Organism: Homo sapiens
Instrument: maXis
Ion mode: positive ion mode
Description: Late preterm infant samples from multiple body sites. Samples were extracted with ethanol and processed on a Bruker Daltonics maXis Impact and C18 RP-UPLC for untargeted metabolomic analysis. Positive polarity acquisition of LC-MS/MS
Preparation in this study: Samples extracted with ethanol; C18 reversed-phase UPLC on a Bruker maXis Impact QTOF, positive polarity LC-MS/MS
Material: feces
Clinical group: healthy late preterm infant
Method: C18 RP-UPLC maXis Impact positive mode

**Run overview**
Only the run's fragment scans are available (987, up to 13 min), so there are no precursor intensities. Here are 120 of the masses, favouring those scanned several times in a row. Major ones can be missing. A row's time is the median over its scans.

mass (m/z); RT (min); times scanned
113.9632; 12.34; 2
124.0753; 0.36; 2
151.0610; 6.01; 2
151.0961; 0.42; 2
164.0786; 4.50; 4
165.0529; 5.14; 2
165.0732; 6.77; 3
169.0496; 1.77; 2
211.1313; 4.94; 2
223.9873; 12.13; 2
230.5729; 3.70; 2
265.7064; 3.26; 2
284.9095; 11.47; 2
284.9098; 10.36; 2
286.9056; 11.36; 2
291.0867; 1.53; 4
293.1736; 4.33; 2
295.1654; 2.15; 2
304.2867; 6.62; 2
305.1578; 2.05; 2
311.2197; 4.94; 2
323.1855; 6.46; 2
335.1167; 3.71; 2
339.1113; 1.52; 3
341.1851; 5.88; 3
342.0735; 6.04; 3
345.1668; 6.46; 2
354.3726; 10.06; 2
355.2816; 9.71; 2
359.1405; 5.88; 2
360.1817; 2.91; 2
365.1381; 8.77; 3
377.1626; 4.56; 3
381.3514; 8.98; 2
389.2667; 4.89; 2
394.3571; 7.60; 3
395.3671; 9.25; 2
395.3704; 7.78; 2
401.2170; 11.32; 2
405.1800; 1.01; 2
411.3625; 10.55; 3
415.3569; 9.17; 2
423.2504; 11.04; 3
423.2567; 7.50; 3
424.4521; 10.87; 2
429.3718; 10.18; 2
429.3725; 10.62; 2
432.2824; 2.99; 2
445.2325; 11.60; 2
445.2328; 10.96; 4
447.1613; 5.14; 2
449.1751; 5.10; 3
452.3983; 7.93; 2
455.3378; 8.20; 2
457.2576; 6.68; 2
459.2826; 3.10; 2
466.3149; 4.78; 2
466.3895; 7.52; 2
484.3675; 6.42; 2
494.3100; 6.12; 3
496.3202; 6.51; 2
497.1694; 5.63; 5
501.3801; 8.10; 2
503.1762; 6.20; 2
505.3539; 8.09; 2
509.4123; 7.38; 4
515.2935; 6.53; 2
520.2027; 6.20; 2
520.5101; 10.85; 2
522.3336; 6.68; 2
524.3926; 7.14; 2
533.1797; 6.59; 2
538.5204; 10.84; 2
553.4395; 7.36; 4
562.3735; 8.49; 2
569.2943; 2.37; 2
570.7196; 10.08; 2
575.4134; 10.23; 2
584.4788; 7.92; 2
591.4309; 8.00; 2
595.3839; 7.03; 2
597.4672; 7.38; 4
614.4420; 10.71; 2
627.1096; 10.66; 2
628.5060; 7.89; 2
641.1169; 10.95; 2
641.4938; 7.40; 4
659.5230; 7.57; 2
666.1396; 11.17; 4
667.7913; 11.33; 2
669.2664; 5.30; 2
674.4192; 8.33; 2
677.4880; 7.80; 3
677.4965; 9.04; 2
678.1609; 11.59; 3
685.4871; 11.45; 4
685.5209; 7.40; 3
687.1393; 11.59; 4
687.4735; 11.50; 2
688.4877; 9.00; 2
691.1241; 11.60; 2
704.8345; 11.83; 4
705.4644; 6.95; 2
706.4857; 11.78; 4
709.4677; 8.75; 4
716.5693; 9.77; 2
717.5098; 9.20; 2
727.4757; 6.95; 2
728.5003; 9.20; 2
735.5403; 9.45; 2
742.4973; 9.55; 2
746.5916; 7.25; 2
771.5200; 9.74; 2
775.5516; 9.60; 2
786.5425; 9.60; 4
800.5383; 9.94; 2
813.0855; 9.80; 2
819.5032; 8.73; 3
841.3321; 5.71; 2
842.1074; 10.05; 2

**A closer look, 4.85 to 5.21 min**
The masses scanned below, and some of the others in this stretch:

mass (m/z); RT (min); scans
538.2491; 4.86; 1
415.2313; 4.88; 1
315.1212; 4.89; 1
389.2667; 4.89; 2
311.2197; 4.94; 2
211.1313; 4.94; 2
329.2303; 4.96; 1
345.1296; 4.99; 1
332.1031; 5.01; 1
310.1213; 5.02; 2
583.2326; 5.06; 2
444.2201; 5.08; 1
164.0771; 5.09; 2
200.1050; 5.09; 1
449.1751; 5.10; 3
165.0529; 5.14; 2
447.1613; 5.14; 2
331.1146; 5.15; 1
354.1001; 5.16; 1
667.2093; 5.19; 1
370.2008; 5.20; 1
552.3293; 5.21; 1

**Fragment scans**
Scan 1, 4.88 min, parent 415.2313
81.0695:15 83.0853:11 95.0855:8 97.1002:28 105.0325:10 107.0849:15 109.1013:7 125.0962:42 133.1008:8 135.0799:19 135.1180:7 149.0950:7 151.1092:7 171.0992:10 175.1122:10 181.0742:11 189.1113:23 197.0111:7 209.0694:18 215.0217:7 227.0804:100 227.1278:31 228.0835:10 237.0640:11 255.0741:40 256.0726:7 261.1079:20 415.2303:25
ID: The ion is C21H35O8+. A better scan would help confirm this.

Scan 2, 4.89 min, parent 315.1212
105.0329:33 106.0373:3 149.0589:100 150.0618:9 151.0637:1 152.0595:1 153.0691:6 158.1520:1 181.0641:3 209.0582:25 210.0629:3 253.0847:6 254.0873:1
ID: [M+H]+ of C18H18O5; best candidate, uncertain: Diethylene glycol dibenzoate, O=C(OCCOCCOC(=O)c1ccccc1)c1ccccc1. Estimated probability 0.52. Class: Benzene and substituted derivatives.
Possible structures for C18H18O5 [M+H]+ (probability): 0.52 Diethylene glycol dibenzoate, O=C(OCCOCCOC(=O)c1ccccc1)c1ccccc1 | 0.08 O=C(OCCOCCO)c1ccc(C(=O)c2ccccc2)cc1 (in silico) | 0.40 other
Peak formulas, by exact mass: 253.0847 C16H13O3+ loss of C2H6O2 | 209.0582 C14H9O2+ | 153.0691 C12H9+ | 149.0589 C9H9O2+ | 105.0329 C7H5O+

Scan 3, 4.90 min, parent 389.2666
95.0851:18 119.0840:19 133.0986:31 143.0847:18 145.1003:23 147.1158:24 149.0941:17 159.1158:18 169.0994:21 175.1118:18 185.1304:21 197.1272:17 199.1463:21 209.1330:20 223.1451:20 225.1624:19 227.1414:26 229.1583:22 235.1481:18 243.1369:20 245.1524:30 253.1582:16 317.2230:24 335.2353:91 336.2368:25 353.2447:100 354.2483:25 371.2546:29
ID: [M+H-H2O]+ of C24H38O5; best candidate, uncertain: 7-Ketodeoxycholic acid, CC(CCC(=O)O)C1CCC2C3C(=O)CC4CC(O)CCC4(C)C3CC(O)C12C. Estimated probability 0.66. Class: Steroids and steroid derivatives.
Possible structures (probability): 0.66 7-Ketodeoxycholic acid, CC(CCC(=O)O)C1CCC2C3C(=O)CC4CC(O)CCC4(C)C3CC(O)C12C as [M+H-H2O]+ | 0.08 3,12-Diketocholanic acid, CC(CCC(=O)O)C1CCC2C3CCC4CC(=O)CCC4(C)C3CC(=O)C12C as [M+H]+ | 0.26 other
Peak formulas, by exact mass: 371.2546 C24H35O3+ loss of H2O | 353.2447 C24H33O2+ loss of 2 H2O | 335.2353 C24H31O+ loss of 3 H2O | 317.2230 C24H29+ | 245.1524 C16H21O2+ | 243.1369 C16H19O2+ | 229.1583 C16H21O+ | 227.1414 C16H19O+ | 225.1624 C17H21+ | 209.1330 C16H17+ | 199.1463 C15H19+ | 185.1304 C14H17+ | 175.1118 C12H15O+ | 169.0994 C13H13+ | 159.1158 C12H15+ | 149.0941 C10H13O+ | 147.1158 C11H15+ | 145.1003 C11H13+ | 143.0847 C11H11+ | 119.0840 C9H11+ | 95.0851 C7H11+

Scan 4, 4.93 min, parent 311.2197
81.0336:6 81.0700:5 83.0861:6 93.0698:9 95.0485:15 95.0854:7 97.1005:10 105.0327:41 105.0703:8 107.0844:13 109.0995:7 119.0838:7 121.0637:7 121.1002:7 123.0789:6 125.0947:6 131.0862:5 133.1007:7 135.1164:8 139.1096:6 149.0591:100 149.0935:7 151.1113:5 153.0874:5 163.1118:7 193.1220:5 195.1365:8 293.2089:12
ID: The ion is C18H31O4+. A better scan would help confirm this. Estimated probability 0.96.
Peak formulas, by exact mass: 293.2089 C18H29O3+ loss of H2O | 195.1365 C12H19O2+ | 193.1220 C12H17O2+ | 163.1118 C11H15O+ | 151.1113 C10H15O+ | 149.0591 C9H9O2+ | 135.1164 C10H15+ | 133.1007 C10H13+ | 131.0862 C10H11+ | 125.0947 C8H13O+ | 123.0789 C8H11O+ | 121.1002 C9H13+ | 121.0637 C8H9O+ | 119.0838 C9H11+ | 109.0995 C8H13+ | 107.0844 C8H11+ | 105.0703 C8H9+ | 105.0327 C7H5O+ | 97.1005 C7H13+ | 95.0854 C7H11+ | 95.0485 C6H7O+ | 93.0698 C7H9+ | 83.0861 C6H11+ | 81.0700 C6H9+ | 81.0336 C5H5O+

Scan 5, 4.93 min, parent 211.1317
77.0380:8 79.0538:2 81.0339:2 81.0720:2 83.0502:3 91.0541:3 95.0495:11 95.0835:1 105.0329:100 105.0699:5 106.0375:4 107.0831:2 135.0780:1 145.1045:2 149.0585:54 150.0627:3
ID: Tentative composition C12H19O3+. A better scan would help confirm this. Estimated probability 0.75.
Peak formulas, by exact mass: 149.0585 C9H9O2+ | 105.0699 C8H9+ | 105.0329 C7H5O+ | 95.0495 C6H7O+ | 77.0380 C6H5+

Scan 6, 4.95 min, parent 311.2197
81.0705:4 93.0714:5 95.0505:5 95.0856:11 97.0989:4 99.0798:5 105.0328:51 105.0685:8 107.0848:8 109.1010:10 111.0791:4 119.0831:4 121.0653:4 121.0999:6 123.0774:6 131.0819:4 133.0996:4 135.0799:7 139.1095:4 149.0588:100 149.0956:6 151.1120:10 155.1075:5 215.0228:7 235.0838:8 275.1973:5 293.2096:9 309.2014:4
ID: Tentative composition C18H31O4+. A better scan would help confirm this. Estimated probability 0.89.
Peak formulas, by exact mass: 293.2096 C18H29O3+ loss of H2O | 275.1973 C18H27O2+ loss of 2 H2O | 155.1075 C9H15O2+ | 151.1120 C10H15O+ | 149.0956 C10H13O+ | 149.0588 C9H9O2+ | 135.0799 C9H11O+ | 133.0996 C10H13+ | 121.0999 C9H13+ | 121.0653 C8H9O+ | 111.0791 C7H11O+ | 109.1010 C8H13+ | 107.0848 C8H11+ | 105.0685 C8H9+ | 105.0328 C7H5O+ | 99.0798 C6H11O+ | 95.0856 C7H11+ | 95.0505 C6H7O+ | 93.0714 C7H9+ | 81.0705 C6H9+

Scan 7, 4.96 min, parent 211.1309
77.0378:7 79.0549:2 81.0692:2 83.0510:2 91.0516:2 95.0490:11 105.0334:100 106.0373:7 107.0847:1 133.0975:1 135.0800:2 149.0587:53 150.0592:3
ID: Tentative composition C12H19O3+. A better scan would help confirm this. Estimated probability 0.85.
Peak formulas, by exact mass: 149.0587 C9H9O2+ | 105.0334 C7H5O+ | 95.0490 C6H7O+ | 77.0378 C6H5+

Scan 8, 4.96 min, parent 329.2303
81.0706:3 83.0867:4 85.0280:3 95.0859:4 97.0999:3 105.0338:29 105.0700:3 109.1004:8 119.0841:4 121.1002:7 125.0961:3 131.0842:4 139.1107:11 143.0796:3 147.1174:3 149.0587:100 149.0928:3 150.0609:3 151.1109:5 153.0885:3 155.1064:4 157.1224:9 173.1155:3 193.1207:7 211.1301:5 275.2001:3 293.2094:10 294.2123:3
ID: C18H33O5+; most likely C18H32O5 as [M+H]+. No structure assigned. Estimated probability 0.81.
Peak formulas, by exact mass: 293.2094 C18H29O3+ loss of 2 H2O | 157.1224 C9H17O2+ | 155.1064 C9H15O2+ | 151.1109 C10H15O+ | 149.0587 C9H9O2+ | 139.1107 C9H15O+ | 131.0842 C10H11+ | 121.1002 C9H13+ | 109.1004 C8H13+ | 105.0338 C7H5O+

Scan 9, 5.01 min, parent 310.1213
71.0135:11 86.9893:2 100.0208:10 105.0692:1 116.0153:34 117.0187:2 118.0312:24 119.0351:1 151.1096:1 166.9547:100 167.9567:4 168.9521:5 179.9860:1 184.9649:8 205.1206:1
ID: Tentative composition C12H25NO4PS+. Estimated probability 0.67.
Possible structures for C12H24NO4PS [M+H]+ (probability): 0.13 CCCCOP(=O)(OCCCC)SC=CC(=O)NC (in silico) | 0.87 other
Peak formulas, by exact mass: 166.9547 C3H4O4PS+ | 118.0312 C4H8NOS+ | 116.0153 C4H6NOS+ | 100.0208 C4H6NS+

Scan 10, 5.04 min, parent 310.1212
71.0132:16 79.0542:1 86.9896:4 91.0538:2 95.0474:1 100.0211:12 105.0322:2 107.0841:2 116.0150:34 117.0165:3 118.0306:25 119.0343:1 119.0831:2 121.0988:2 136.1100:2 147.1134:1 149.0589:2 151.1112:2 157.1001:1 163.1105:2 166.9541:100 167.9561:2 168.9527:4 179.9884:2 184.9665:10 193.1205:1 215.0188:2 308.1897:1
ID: Tentative composition C12H25NO4PS+.

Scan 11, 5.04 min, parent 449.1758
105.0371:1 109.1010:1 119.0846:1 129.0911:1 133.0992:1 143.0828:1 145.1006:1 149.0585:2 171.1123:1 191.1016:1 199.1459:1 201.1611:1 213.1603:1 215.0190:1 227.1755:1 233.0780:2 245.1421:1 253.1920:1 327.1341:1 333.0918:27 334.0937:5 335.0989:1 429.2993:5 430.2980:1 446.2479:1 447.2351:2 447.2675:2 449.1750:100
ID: Tentative composition C21H30NaO9+. Estimated probability 0.73.
Peak formulas, by exact mass: 449.1750 C21H30NaO9+ precursor | 333.0918 C15H18NaO7+ | 145.1006 C11H13+ | 129.0911 C7H13O2+

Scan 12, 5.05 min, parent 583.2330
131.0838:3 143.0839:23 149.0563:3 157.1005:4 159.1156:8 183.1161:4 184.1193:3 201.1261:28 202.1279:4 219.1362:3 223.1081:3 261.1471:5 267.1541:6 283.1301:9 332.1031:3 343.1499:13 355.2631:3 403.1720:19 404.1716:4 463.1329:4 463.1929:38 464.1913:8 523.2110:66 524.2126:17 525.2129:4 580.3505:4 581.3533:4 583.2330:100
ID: Tentative composition C26H40NaO13+. Estimated probability 0.58.
Peak formulas, by exact mass: 583.2330 C26H40NaO13+ precursor | 523.2110 C24H36NaO11+ loss of C2H4O2 | 403.1720 C20H28NaO7+ | 343.1499 C18H24NaO5+ | 267.1541 C13H24NaO4+ | 223.1081 C14H16NaO+ | 149.0563 C7H10NaO2+

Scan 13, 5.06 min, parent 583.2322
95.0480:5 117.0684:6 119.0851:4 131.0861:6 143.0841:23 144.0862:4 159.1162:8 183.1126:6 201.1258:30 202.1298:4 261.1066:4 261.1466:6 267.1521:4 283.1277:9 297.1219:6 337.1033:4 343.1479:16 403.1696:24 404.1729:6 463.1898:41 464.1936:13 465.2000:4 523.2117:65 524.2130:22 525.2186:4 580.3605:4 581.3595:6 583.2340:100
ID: Tentative composition C26H40NaO13+. Estimated probability 0.58.
Peak formulas, by exact mass: 583.2340 C26H40NaO13+ precursor | 523.2117 C24H36NaO11+ loss of C2H4O2 | 465.2000 C20H33O12+ | 463.1898 C22H32NaO9+ | 403.1696 C20H28NaO7+ | 343.1479 C18H24NaO5+ | 283.1277 C16H20NaO3+ | 261.1066 C13H18NaO4+ | 131.0861 C10H11+ | 119.0851 C9H11+

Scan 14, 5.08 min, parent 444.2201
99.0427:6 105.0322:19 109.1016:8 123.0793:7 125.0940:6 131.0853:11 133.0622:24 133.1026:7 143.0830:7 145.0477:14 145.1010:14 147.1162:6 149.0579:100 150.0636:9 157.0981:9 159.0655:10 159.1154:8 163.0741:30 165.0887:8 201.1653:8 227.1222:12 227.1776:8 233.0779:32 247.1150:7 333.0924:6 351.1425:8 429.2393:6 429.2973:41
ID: C21H34NO9+; most likely C21H30O9 as [M+NH4]+. No structure assigned. A better scan would help confirm this. Estimated probability 0.71.
Peak formulas, by exact mass: 351.1425 C18H23O7+ | 247.1150 C11H19O6+ | 233.0779 C13H13O4+ | 227.1776 C17H23+ | 201.1653 C15H21+ | 163.0741 C10H11O2+ | 159.1154 C12H15+ | 159.0655 C7H11O4+ | 149.0579 C9H9O2+ | 147.1162 C11H15+ | 145.1010 C11H13+ | 145.0477 C6H9O4+ | 133.1026 C10H13+ | 131.0853 C10H11+ | 123.0793 C8H11O+ | 109.1016 C8H13+ | 105.0322 C7H5O+ | 99.0427 C5H7O2+

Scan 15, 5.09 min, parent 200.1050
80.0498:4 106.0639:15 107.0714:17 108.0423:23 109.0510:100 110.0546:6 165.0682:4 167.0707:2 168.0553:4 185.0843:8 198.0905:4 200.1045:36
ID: Tentatively 3-(4-methylanilino)phenol, Cc1ccc(Nc2cccc(O)c2)cc1 or a related isomer (C13H13NO, [M+H]+). Estimated probability 0.51. Class: Benzene and substituted derivatives.
Peak formulas, by exact mass: 200.1045 C13H14NO+ precursor | 165.0682 C13H9+ loss of H2O + NH3 | 106.0639 C7H8N+ loss of C6H6O

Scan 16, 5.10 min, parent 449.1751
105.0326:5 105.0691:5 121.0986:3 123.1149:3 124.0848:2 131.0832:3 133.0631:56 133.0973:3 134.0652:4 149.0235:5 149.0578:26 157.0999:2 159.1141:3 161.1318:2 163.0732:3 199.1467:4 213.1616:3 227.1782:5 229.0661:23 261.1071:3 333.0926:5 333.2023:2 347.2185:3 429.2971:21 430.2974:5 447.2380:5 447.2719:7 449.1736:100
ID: Appears at about the same time as scan 14, and the two masses fit one molecule, C21H30O9, as [M+NH4]+ there and [M+Na]+ here. That would make the ion C21H30NaO9+.
Peak formulas, by exact mass: 449.1736 C21H30NaO9+ precursor | 333.0926 C15H18NaO7+ | 261.1071 C13H18NaO4+ | 163.0732 C8H12NaO2+ | 149.0235 C8H5O3+

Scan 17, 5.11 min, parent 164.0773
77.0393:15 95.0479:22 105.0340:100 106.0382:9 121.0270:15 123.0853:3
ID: The ion is C10H11O2+. The selected precursor is its M+1 isotope peak. Estimated probability 0.94.

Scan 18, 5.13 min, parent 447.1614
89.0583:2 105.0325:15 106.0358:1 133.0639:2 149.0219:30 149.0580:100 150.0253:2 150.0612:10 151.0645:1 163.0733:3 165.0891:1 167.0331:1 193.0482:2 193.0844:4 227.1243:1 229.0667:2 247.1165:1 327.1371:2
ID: C23H27O9+; most likely C23H26O9 as [M+H]+. No structure assigned. Estimated probability 0.70. Class: Benzene and substituted derivatives.
Possible structures for C23H26O9 [M+H]+ (probability): 0.13 O=C(OCCOCCOCCOCCOC(=O)c1ccccc1C(=O)O)c1ccccc1 (in silico) | 0.06 O=C(OCCOCCOC(=O)c1ccccc1C(=O)OCCOCCO)c1ccccc1 (in silico) | 0.81 other
Peak formulas, by exact mass: 193.0844 C11H13O3+ | 149.0580 C9H9O2+ | 149.0219 C8H5O3+ | 105.0325 C7H5O+

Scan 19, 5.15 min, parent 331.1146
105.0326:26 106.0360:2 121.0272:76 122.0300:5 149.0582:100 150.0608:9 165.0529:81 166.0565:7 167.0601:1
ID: C18H19O6+; most likely C18H18O6 as [M+H]+. No structure assigned. Estimated probability 0.77. Class: Benzene and substituted derivatives.
Possible structures for C18H18O6 [M+H]+ (probability): 0.16 O=C(OCCOCCOC(=O)c1ccc(O)cc1)c1ccccc1 (in silico) | 0.03 O=C(OCCOCCOC(=O)c1ccccc1O)c1ccccc1 (in silico) | 0.81 other
Peak formulas, by exact mass: 165.0529 C9H9O3+ | 149.0582 C9H9O2+ | 121.0272 C7H5O2+ | 105.0326 C7H5O+

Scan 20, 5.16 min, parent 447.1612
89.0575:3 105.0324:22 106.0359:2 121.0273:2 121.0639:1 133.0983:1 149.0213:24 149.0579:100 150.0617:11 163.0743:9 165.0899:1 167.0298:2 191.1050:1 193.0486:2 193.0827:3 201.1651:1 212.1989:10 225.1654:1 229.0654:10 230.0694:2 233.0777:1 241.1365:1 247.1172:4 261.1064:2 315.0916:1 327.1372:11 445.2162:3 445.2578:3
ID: Tentative composition C23H27O9+. Estimated probability 0.90. Class: Benzene and substituted derivatives.
Possible structures for C23H26O9 [M+H]+ (probability): 0.13 O=C(OCCOCCOCCOCCOC(=O)c1ccccc1C(=O)O)c1ccccc1 (in silico) | 0.06 O=C(OCCOCCOC(=O)c1ccccc1C(=O)OCCOCCO)c1ccccc1 (in silico) | 0.81 other
Peak formulas, by exact mass: 229.0654 C17H9O+ | 163.0743 C10H11O2+ | 149.0579 C9H9O2+ | 149.0213 C8H5O3+ | 105.0324 C7H5O+

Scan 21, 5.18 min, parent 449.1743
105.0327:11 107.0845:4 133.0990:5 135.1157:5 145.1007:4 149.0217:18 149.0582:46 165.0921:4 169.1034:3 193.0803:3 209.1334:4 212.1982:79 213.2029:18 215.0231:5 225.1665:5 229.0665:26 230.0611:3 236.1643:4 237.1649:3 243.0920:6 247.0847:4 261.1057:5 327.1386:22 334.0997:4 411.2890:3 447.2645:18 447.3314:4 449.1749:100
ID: Comes out with scan 14, and together they fit one molecule, C21H30O9, as [M+NH4]+ there and [M+Na]+ here. So this ion is probably C21H30NaO9+.
Peak formulas, by exact mass: 449.1749 C21H30NaO9+ precursor | 327.1386 C14H24NaO7+ | 209.1334 C16H17+ | 165.0921 C10H13O2+ | 145.1007 C11H13+

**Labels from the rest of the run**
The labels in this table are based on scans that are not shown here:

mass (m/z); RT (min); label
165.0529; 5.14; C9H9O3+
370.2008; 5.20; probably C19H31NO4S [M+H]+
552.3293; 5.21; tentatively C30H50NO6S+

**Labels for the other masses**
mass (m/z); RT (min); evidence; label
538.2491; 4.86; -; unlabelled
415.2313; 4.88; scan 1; probably C21H35O8+
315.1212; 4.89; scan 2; tentatively Diethylene glycol dibenzoate, C18H18O5 [M+H]+, usually a lab contaminant
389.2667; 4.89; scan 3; tentatively 7-Ketodeoxycholic acid, C24H38O5 [M+H-H2O]+
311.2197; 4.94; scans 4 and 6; probably C18H31O4+
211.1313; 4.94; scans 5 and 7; tentatively C12H19O3+
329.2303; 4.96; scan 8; probably C18H32O5 [M+H]+
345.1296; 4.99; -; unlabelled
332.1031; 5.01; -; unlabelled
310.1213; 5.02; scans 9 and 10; tentatively C12H25NO4PS+
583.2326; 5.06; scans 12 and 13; tentatively C26H40NaO13+
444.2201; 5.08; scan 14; probably C21H30O9 [M+NH4]+
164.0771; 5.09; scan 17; perhaps an isotope peak of C10H11O2+
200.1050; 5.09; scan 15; tentatively 3-(4-methylanilino)phenol or an isomer, C13H13NO [M+H]+
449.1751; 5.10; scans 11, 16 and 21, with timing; probably [M+Na]+ of the molecule that gives 444.2201 (C21H30O9)
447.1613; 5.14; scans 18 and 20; probably C23H26O9 [M+H]+
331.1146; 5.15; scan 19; probably C18H18O6 [M+H]+
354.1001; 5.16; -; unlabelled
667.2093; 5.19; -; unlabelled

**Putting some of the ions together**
- At 5.08 min, 2 masses probably come from one molecule, C21H30O9: 444.2201 [M+NH4]+ and 449.1751 [M+Na]+.